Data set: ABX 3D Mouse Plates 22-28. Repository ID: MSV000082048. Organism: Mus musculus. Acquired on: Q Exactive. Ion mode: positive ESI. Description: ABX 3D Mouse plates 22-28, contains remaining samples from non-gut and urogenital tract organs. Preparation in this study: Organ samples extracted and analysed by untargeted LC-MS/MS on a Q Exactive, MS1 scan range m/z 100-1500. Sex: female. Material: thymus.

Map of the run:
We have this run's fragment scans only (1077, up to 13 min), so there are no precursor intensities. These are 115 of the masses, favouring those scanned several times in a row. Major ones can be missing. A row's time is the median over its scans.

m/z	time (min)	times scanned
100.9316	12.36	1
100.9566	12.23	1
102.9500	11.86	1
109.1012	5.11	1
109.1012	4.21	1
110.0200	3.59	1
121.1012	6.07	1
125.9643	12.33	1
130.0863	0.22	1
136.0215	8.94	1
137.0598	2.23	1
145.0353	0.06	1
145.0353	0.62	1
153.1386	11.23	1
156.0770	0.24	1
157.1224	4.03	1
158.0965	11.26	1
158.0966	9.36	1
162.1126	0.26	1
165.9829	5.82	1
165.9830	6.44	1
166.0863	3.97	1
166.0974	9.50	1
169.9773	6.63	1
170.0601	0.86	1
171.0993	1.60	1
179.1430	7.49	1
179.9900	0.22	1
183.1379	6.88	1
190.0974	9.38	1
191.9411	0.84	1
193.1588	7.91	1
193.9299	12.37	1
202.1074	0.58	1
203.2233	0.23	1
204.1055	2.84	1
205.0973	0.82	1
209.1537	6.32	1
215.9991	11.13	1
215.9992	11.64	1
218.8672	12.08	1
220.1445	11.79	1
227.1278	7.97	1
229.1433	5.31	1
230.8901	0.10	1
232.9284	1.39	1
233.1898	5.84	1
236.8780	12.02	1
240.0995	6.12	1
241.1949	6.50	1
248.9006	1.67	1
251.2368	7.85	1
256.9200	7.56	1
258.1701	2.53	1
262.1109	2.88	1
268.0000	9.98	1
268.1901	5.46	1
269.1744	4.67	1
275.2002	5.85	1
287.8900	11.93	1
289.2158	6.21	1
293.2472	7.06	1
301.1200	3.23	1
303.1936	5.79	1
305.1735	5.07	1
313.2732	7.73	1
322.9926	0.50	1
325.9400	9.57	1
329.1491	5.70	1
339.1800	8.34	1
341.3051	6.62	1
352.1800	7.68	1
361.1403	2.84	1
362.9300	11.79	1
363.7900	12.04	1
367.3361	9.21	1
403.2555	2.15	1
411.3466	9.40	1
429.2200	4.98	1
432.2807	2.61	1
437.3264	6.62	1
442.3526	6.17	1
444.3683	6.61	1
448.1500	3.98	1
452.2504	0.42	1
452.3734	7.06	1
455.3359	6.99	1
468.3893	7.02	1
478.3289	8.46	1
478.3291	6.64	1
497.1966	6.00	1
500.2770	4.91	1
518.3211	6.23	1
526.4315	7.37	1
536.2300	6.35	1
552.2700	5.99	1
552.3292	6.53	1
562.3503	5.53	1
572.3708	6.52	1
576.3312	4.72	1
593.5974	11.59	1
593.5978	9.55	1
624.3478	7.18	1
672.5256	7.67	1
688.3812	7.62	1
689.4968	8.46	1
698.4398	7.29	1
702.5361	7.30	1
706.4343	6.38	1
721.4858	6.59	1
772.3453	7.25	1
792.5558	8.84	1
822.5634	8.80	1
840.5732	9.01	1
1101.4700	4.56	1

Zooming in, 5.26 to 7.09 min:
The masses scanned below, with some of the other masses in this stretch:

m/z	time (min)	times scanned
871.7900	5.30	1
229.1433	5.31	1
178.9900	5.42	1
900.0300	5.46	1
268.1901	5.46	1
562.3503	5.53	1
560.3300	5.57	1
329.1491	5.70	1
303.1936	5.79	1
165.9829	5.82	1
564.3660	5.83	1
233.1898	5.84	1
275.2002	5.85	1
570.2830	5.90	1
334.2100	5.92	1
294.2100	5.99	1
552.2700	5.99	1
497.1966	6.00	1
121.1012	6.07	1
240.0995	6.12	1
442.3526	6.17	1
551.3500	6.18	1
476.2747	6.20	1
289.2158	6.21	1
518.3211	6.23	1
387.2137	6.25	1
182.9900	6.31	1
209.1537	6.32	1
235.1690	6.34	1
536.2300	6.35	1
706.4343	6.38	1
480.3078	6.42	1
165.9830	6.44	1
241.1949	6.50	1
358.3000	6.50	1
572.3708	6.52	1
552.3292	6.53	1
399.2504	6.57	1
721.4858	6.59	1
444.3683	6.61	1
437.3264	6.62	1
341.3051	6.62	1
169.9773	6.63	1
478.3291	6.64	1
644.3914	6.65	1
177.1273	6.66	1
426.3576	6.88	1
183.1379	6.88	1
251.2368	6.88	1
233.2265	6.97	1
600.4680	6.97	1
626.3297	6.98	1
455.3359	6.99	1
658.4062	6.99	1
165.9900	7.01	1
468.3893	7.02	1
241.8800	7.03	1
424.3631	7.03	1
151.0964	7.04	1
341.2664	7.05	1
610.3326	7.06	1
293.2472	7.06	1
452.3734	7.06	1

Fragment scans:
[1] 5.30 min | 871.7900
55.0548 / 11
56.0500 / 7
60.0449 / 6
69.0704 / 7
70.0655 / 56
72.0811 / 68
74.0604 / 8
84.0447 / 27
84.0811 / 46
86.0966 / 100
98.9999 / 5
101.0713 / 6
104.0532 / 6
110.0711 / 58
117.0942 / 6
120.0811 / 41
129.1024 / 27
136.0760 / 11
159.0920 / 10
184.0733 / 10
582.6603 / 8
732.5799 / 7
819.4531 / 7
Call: Small ions: 159.0920 C10H11N2+, 136.0760 C8H10NO+, 129.1024 C6H13N2O+, 120.0811 C8H10N+, 110.0711 C5H8N3+, 101.0713 C4H9N2O+, 86.0966 C5H12N+, 84.0811 C5H10N+, 84.0447 C4H6NO+, 74.0604 C3H8NO+, 72.0811 C4H10N+, 70.0655 C4H8N+, 69.0704 C5H9+, 60.0449 C2H6NO+, 56.0500 C3H6N+, 55.0548 C4H7+. Possible markers: 120.0811 (phenylalanine immonium), 110.0711 (histidine immonium), 84.0811 (lysine or pipecolate immonium). No confident formula. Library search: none.

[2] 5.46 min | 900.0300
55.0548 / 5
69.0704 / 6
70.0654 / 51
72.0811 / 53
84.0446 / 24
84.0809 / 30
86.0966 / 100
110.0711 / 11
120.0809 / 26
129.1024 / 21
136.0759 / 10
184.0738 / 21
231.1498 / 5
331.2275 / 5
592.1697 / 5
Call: Small ions: 136.0759 C8H10NO+, 129.1024 C6H13N2O+, 120.0809 C8H10N+, 110.0711 C5H8N3+, 86.0966 C5H12N+, 84.0809 C5H10N+, 84.0446 C4H6NO+, 72.0811 C4H10N+, 70.0654 C4H8N+, 69.0704 C5H9+. Possible markers: 120.0809 (phenylalanine immonium), 84.0809 (lysine or pipecolate immonium), 84.0446 (glutamate or glutamine fragment). No confident formula. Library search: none.

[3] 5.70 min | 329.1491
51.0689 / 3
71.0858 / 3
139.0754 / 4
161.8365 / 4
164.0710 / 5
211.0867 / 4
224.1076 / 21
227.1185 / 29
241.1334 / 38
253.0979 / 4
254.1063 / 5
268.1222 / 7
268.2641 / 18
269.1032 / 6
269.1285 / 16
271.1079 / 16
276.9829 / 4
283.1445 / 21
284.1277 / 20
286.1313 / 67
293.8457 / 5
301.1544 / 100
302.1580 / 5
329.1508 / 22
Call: Ion C18H21N2O4+, likely [M+H]+ of C18H20N2O4; structure open.
Candidates for C18H20N2O4 [M+H]+, with the chance of each: C=CC1=C(C)C(=Cc2[nH]c(C=O)c(CCC(=O)OC)c2C)NC1=O 0.07; C=CC1=C(C)C(=O)NC1=Cc1[nH]c(C=O)c(CCC(=O)OC)c1C 0.06; CCC1=C(C)C(=O)n2c1cc1c(C)c(CCC(=O)O)c(C)n1c2=O 0.04; CCC1=C(C)C(=O)n2c1cc1c(C)c(CC(=O)OC)c(C)n1c2=O 0.03; CCC1=C2CCc3c([nH]c(C=O)c3CCC(=O)OC)C=C2NC1=O 0.03; other 0.77
Fragment ions: 329.1508 = C18H21N2O4+ (precursor); 301.1544 = C17H21N2O3+ (CO lost); 286.1313 = C16H18N2O3+•; 284.1277 = C17H18NO3+ (CH3NO lost); 283.1445 = C17H19N2O2+ (CH2O2 lost); 271.1079 = C15H15N2O3+ (C3H6O lost); 269.1285 = C16H17N2O2+ (C2H4O2 lost); 253.0979 = C15H13N2O2+ (C3H8O2 lost); 241.1334 = C15H17N2O+ (C3H4O3 lost); 227.1185 = C14H15N2O+; 224.1076 = C15H14NO+; 211.0867 = C13H11N2O+; 164.0710 = C9H10NO2+; 139.0754 = C8H11O2+

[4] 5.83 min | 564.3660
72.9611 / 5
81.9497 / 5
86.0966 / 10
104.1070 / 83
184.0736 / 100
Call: [M+H]+ of PC 20:1, C28H54NO8P.
Fragment ions: 184.0736 = C5H15NO4P+; 104.1070 = C5H14NO+; 86.0966 = C5H12N+

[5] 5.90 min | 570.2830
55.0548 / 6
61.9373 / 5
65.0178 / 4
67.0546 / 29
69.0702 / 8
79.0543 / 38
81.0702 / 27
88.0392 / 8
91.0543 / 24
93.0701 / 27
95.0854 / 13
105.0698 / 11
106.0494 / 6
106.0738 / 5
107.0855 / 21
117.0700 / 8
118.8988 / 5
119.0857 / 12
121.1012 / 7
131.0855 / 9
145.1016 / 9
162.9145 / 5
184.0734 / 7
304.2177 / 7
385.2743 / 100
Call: Composition C28H45NO9P+; not identified further. Class: Glycerophospholipids.
Fragment ions: 385.2743 = C25H37O3+; 184.0734 = C5H15NO4P+; 145.1016 = C11H13+; 131.0855 = C10H11+; 121.1012 = C9H13+; 119.0857 = C9H11+; 117.0700 = C9H9+; 107.0855 = C8H11+; 106.0494 = C3H8NO3+; 105.0698 = C8H9+; 95.0854 = C7H11+; 93.0701 = C7H9+; 91.0543 = C7H7+; 88.0392 = C3H6NO2+; 81.0702 = C6H9+; 79.0543 = C6H7+; 69.0702 = C5H9+; 67.0546 = C5H7+; 55.0548 = C4H7+

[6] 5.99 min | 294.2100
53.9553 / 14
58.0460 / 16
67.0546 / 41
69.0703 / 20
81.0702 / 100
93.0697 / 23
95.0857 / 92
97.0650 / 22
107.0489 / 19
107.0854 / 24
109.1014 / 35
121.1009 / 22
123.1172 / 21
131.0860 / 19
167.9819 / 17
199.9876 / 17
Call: Small ions: 93.0697 C7H9+, 81.0702 C6H9+, 69.0703 C5H9+, 67.0546 C5H7+. Ranked ion formulas (unconfirmed): C14H32NO3S+, score 0.23. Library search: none.

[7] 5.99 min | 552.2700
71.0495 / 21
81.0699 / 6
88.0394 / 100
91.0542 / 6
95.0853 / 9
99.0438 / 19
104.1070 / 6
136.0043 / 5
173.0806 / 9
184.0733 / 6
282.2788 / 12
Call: Small ions: 104.1070 C5H14NO+, 99.0438 C5H7O2+, 95.0853 C7H11+, 91.0542 C7H7+, 88.0394 C3H6NO2+, 81.0699 C6H9+, 71.0495 C4H7O+. Ranked ion formulas (unconfirmed): C30H38N3O7+, score 0.45. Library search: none.

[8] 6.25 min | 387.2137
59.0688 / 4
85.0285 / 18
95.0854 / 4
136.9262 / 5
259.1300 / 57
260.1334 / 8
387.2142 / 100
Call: Ion C21H32NaO5+, likely [M+Na]+ of C21H32O5; structure open.
Fragment ions: 387.2142 = C21H32NaO5+ (precursor); 259.1300 = C14H20NaO3+; 95.0854 = C7H11+; 85.0285 = C4H5O2+

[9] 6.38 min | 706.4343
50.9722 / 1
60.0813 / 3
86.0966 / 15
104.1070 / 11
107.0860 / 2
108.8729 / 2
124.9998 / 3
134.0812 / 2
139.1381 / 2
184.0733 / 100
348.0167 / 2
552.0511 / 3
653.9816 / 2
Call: Small ions: 104.1070 C5H14NO+, 86.0966 C5H12N+. Ranked ion formulas (unconfirmed): C33H65NNaO13+, score 0.30. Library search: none.

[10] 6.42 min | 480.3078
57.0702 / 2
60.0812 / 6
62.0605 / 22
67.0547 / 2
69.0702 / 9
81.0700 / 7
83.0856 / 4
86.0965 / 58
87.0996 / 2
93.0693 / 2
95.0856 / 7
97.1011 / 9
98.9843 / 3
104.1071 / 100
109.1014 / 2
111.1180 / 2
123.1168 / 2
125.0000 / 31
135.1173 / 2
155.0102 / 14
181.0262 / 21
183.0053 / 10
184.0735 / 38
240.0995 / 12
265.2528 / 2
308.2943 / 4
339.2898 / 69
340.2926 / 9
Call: Composition C23H47NO7P+; not identified further. Class: Glycerophospholipids.
Fragment ions: 339.2898 = C21H39O3+; 240.0995 = C8H19NO5P+; 184.0735 = C5H15NO4P+; 183.0053 = C4H8O6P+; 181.0262 = C5H10O5P+; 155.0102 = C3H8O5P+; 125.0000 = C2H6O4P+; 104.1071 = C5H14NO+; 97.1011 = C7H13+; 95.0856 = C7H11+; 86.0965 = C5H12N+; 83.0856 = C6H11+; 81.0700 = C6H9+; 69.0702 = C5H9+; 62.0605 = C2H8NO+; 60.0812 = C3H10N+

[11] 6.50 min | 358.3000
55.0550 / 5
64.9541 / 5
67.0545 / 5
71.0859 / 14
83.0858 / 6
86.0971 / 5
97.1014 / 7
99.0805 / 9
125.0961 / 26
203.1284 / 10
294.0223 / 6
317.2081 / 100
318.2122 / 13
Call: Small ions: 125.0961 C8H13O+, 99.0805 C6H11O+, 97.1014 C7H13+, 83.0858 C6H11+, 71.0859 C5H11+. No confident formula. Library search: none.

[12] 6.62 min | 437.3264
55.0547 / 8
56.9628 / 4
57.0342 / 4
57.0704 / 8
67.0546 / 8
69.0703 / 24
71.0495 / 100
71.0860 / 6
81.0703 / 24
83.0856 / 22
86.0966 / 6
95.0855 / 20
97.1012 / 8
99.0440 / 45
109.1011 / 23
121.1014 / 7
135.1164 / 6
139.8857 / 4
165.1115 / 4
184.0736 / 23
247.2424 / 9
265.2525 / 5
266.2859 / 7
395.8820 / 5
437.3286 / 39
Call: Best ion formula, uncertain: C26H45O5+.
Fragment ions: 437.3286 = C26H45O5+ (precursor); 265.2525 = C18H33O+; 247.2424 = C18H31+; 165.1115 = C7H17O4+; 135.1164 = C10H15+; 121.1014 = C9H13+; 109.1011 = C8H13+; 99.0440 = C5H7O2+; 97.1012 = C7H13+; 95.0855 = C7H11+; 83.0856 = C6H11+; 81.0703 = C6H9+; 71.0860 = C5H11+; 71.0495 = C4H7O+; 69.0703 = C5H9+; 67.0546 = C5H7+; 57.0704 = C4H9+; 55.0547 = C4H7+

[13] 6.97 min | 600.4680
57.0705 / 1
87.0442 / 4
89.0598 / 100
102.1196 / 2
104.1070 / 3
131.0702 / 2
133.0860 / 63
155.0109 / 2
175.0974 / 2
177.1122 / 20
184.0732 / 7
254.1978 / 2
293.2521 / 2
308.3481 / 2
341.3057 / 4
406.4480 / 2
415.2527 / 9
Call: Likely Polidocanol, CCCCCCCCCCCCOCCOCCOCCOCCOCCOCCOCCOCCOCCO or a close isomer (C30H62O10, [M+NH4]+). Class: Organooxygen compounds.
Fragment ions: 415.2527 = C18H39O10+; 177.1122 = C8H17O4+; 133.0860 = C6H13O3+; 89.0598 = C4H9O2+

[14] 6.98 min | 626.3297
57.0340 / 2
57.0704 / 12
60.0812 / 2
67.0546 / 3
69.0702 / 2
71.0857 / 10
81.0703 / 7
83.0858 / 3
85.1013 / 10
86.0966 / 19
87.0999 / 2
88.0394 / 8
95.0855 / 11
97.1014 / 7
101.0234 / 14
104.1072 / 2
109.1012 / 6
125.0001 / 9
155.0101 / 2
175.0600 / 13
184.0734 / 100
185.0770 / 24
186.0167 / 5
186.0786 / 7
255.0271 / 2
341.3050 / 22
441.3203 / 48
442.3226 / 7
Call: A weak lead: PS 22:1;O2, C28H52NO12P, [M+H]+.
Fragment ions: 441.3203 = C25H45O6+; 341.3050 = C21H41O3+; 186.0167 = C3H9NO6P+; 184.0734 = C5H15NO4P+; 175.0600 = C7H11O5+; 125.0001 = C2H6O4P+; 109.1012 = C8H13+; 101.0234 = C4H5O3+; 97.1014 = C7H13+; 95.0855 = C7H11+; 88.0394 = C3H6NO2+; 86.0966 = C5H12N+; 85.1013 = C6H13+; 81.0703 = C6H9+; 71.0857 = C5H11+; 57.0704 = C4H9+

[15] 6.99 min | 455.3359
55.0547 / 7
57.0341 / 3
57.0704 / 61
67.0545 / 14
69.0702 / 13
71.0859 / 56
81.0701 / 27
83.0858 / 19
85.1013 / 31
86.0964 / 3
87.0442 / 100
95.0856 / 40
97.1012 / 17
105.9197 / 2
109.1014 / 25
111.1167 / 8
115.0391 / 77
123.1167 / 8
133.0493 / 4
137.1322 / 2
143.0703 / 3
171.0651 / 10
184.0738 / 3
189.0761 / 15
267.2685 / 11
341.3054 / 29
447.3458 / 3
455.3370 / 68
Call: Best ion formula, uncertain: C26H47O6+.
Fragment ions: 455.3370 = C26H47O6+ (precursor); 341.3054 = C21H41O3+; 267.2685 = C18H35O+; 189.0761 = C8H13O5+; 171.0651 = C8H11O4+; 133.0493 = C5H9O4+; 123.1167 = C9H15+; 115.0391 = C5H7O3+; 111.1167 = C8H15+; 109.1014 = C8H13+; 97.1012 = C7H13+; 95.0856 = C7H11+; 87.0442 = C4H7O2+; 85.1013 = C6H13+; 83.0858 = C6H11+; 81.0701 = C6H9+; 71.0859 = C5H11+; 69.0702 = C5H9+; 67.0545 = C5H7+; 57.0704 = C4H9+; 55.0547 = C4H7+

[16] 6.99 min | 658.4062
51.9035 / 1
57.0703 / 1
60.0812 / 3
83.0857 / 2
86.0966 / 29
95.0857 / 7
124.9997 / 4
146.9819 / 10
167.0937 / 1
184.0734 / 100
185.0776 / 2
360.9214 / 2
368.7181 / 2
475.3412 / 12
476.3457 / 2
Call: Small ions: 95.0857 C7H11+, 86.0966 C5H12N+. No confident formula. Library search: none.

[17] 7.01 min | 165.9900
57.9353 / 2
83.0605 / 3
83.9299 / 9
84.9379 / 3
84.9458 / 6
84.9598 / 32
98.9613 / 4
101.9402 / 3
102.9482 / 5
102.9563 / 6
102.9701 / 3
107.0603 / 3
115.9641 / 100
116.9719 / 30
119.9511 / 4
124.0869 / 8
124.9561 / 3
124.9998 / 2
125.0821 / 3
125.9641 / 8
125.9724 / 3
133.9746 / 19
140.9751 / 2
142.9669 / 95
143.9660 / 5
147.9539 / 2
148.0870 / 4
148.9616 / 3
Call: Reads as inorganic or metal-containing ion.

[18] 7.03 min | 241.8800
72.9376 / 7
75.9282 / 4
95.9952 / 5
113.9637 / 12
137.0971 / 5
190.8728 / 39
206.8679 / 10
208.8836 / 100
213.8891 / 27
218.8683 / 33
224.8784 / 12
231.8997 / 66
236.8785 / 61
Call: Reads as inorganic or metal-containing ion.

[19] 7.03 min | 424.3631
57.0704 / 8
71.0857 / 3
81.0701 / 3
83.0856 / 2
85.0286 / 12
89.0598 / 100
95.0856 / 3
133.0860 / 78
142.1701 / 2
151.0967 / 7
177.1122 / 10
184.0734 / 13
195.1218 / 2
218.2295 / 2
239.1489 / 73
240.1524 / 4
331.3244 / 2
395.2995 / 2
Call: Likely Laureth-5, CCCCCCCCCCCCOCCOCCOCCOCCOCCO or a close isomer (C22H46O6, [M+NH4]+). Class: Organooxygen compounds.
Candidates for C22H46O6 [M+NH4]+, with the chance of each: Laureth-5, CCCCCCCCCCCCOCCOCCOCCOCCOCCO 0.48; CCCCCCCCCCC(C)OCCOCCOCCOCCOCCO 0.17; CCCCCCCCCC(CC)OCCOCCOCCOCCOCCO 0.09; CCCCCCCC(CCCC)OCCOCCOCCOCCOCCO 0.04; other 0.22
Fragment ions: 239.1489 = C10H23O6+; 151.0967 = C6H15O4+; 85.0286 = C4H5O2+; 57.0704 = C4H9+

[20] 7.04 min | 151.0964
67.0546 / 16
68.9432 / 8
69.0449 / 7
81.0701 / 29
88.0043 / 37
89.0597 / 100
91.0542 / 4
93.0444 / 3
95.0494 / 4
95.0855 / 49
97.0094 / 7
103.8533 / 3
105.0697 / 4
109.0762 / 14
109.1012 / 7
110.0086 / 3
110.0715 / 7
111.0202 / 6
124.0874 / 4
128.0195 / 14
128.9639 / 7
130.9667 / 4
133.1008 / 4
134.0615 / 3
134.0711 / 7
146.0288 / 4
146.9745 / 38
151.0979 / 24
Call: Likely Triethylene glycol, OCCOCCOCCO (C6H14O4, [M+H]+).

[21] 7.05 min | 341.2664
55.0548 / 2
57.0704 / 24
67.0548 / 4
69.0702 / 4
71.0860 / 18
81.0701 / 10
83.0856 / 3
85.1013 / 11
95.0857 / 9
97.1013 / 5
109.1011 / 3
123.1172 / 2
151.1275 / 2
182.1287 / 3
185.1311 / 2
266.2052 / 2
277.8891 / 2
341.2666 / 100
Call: Tentatively Triethylene Glycol Monododecyl Ether, CCCCCCCCCCCCOCCOCCOCCO or a related isomer (C18H38O4, [M+Na]+). Another ion of the same compound would help confirm this.
Fragment ions: 341.2666 = C18H38NaO4+ (precursor); 123.1172 = C9H15+; 109.1011 = C8H13+; 97.1013 = C7H13+; 95.0857 = C7H11+; 85.1013 = C6H13+; 83.0856 = C6H11+; 81.0701 = C6H9+; 71.0860 = C5H11+; 69.0702 = C5H9+; 67.0548 = C5H7+; 57.0704 = C4H9+; 55.0548 = C4H7+

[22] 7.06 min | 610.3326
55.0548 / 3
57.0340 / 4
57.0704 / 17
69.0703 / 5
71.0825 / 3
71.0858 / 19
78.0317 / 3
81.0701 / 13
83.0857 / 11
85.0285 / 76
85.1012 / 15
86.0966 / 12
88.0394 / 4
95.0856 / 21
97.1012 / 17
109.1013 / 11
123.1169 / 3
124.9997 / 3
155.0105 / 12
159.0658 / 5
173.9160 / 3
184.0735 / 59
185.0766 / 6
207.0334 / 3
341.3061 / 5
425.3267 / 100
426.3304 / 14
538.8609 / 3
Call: A weak lead: PS 22:1;O, C28H52NO11P, [M+H]+.
Fragment ions: 425.3267 = C25H45O5+; 341.3061 = C21H41O3+; 184.0735 = C5H15NO4P+; 159.0658 = C7H11O4+; 155.0105 = C3H8O5P+; 109.1013 = C8H13+; 97.1012 = C7H13+; 95.0856 = C7H11+; 88.0394 = C3H6NO2+; 86.0966 = C5H12N+; 85.1012 = C6H13+; 85.0285 = C4H5O2+; 83.0857 = C6H11+; 81.0701 = C6H9+; 71.0858 = C5H11+; 69.0703 = C5H9+; 57.0704 = C4H9+; 57.0340 = C3H5O+

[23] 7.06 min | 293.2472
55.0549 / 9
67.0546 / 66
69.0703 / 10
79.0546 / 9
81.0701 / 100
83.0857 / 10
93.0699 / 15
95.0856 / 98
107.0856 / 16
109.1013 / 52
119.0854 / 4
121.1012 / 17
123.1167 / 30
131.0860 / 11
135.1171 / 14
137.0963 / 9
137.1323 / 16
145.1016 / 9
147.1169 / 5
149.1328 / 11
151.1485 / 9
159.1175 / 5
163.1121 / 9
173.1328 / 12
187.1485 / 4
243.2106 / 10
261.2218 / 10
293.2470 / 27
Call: A weak lead: FA 18:3 methyl ester, C19H32O2, [M+H]+.
Fragment ions: 293.2470 = C19H33O2+ (precursor); 261.2218 = C18H29O+ (CH4O lost); 243.2106 = C18H27+; 163.1121 = C11H15O+; 159.1175 = C12H15+; 151.1485 = C11H19+; 149.1328 = C11H17+; 147.1169 = C11H15+; 145.1016 = C11H13+; 137.1323 = C10H17+; 137.0963 = C9H13O+; 135.1171 = C10H15+; 131.0860 = C10H11+; 123.1167 = C9H15+; 121.1012 = C9H13+; 119.0854 = C9H11+; 109.1013 = C8H13+; 107.0856 = C8H11+; 95.0856 = C7H11+; 93.0699 = C7H9+; 83.0857 = C6H11+; 81.0701 = C6H9+; 79.0546 = C6H7+; 69.0703 = C5H9+; 67.0546 = C5H7+; 55.0549 = C4H7+

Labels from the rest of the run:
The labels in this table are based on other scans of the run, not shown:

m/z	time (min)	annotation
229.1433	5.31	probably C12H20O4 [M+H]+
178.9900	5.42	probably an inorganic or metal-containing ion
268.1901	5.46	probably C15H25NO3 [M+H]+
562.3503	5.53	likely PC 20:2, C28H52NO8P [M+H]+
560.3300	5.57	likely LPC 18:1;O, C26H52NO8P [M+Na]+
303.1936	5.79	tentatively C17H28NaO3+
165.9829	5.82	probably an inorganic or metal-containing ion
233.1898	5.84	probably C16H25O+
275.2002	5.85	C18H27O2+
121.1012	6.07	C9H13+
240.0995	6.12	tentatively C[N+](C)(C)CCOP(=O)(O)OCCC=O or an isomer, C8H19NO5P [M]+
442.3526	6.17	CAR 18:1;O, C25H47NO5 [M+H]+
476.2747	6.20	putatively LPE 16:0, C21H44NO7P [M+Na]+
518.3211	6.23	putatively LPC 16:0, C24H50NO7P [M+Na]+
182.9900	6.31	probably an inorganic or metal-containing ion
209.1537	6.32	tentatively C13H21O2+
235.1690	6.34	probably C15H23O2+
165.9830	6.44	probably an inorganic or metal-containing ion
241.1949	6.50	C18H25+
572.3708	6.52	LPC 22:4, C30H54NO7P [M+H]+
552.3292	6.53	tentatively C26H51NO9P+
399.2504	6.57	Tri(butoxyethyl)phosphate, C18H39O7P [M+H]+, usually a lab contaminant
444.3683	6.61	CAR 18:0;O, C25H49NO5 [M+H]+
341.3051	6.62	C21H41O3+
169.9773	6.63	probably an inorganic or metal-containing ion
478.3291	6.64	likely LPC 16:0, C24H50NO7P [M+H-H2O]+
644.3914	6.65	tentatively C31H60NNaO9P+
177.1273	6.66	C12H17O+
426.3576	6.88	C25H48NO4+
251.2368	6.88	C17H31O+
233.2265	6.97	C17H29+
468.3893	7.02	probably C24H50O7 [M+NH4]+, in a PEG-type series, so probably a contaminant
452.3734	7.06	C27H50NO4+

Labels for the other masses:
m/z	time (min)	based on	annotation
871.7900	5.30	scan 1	not assigned
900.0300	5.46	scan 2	not assigned
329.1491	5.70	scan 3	probably C18H20N2O4 [M+H]+
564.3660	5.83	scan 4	PC 20:1, C28H54NO8P [M+H]+
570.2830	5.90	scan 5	C28H45NO9P+
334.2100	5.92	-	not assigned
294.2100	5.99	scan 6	not assigned
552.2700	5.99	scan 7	not assigned
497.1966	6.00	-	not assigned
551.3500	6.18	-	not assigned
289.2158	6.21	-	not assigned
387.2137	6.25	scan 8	probably C21H32O5 [M+Na]+
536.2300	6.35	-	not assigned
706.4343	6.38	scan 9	not assigned
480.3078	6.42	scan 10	C23H47NO7P+
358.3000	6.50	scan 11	not assigned
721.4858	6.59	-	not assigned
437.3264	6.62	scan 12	tentatively C26H45O5+
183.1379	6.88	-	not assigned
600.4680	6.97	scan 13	likely Polidocanol or an isomer, C30H62O10 [M+NH4]+, usually a lab contaminant
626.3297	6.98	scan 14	tentatively PS 22:1;O2, C28H52NO12P [M+H]+
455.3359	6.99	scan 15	tentatively C26H47O6+
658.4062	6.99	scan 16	not assigned
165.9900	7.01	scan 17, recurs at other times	probably an inorganic or metal-containing ion (perhaps background, or a peak's tail)
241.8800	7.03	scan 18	probably an inorganic or metal-containing ion
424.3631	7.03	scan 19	likely Laureth-5 or an isomer, C22H46O6 [M+NH4]+, usually a lab contaminant
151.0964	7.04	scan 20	likely Triethylene glycol, C6H14O4 [M+H]+, usually a lab contaminant
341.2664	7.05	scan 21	tentatively Triethylene Glycol Monododecyl Ether or an isomer, C18H38O4 [M+Na]+, usually a lab contaminant
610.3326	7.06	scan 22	tentatively PS 22:1;O, C28H52NO11P [M+H]+
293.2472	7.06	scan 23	tentatively FA 18:3 methyl ester, C19H32O2 [M+H]+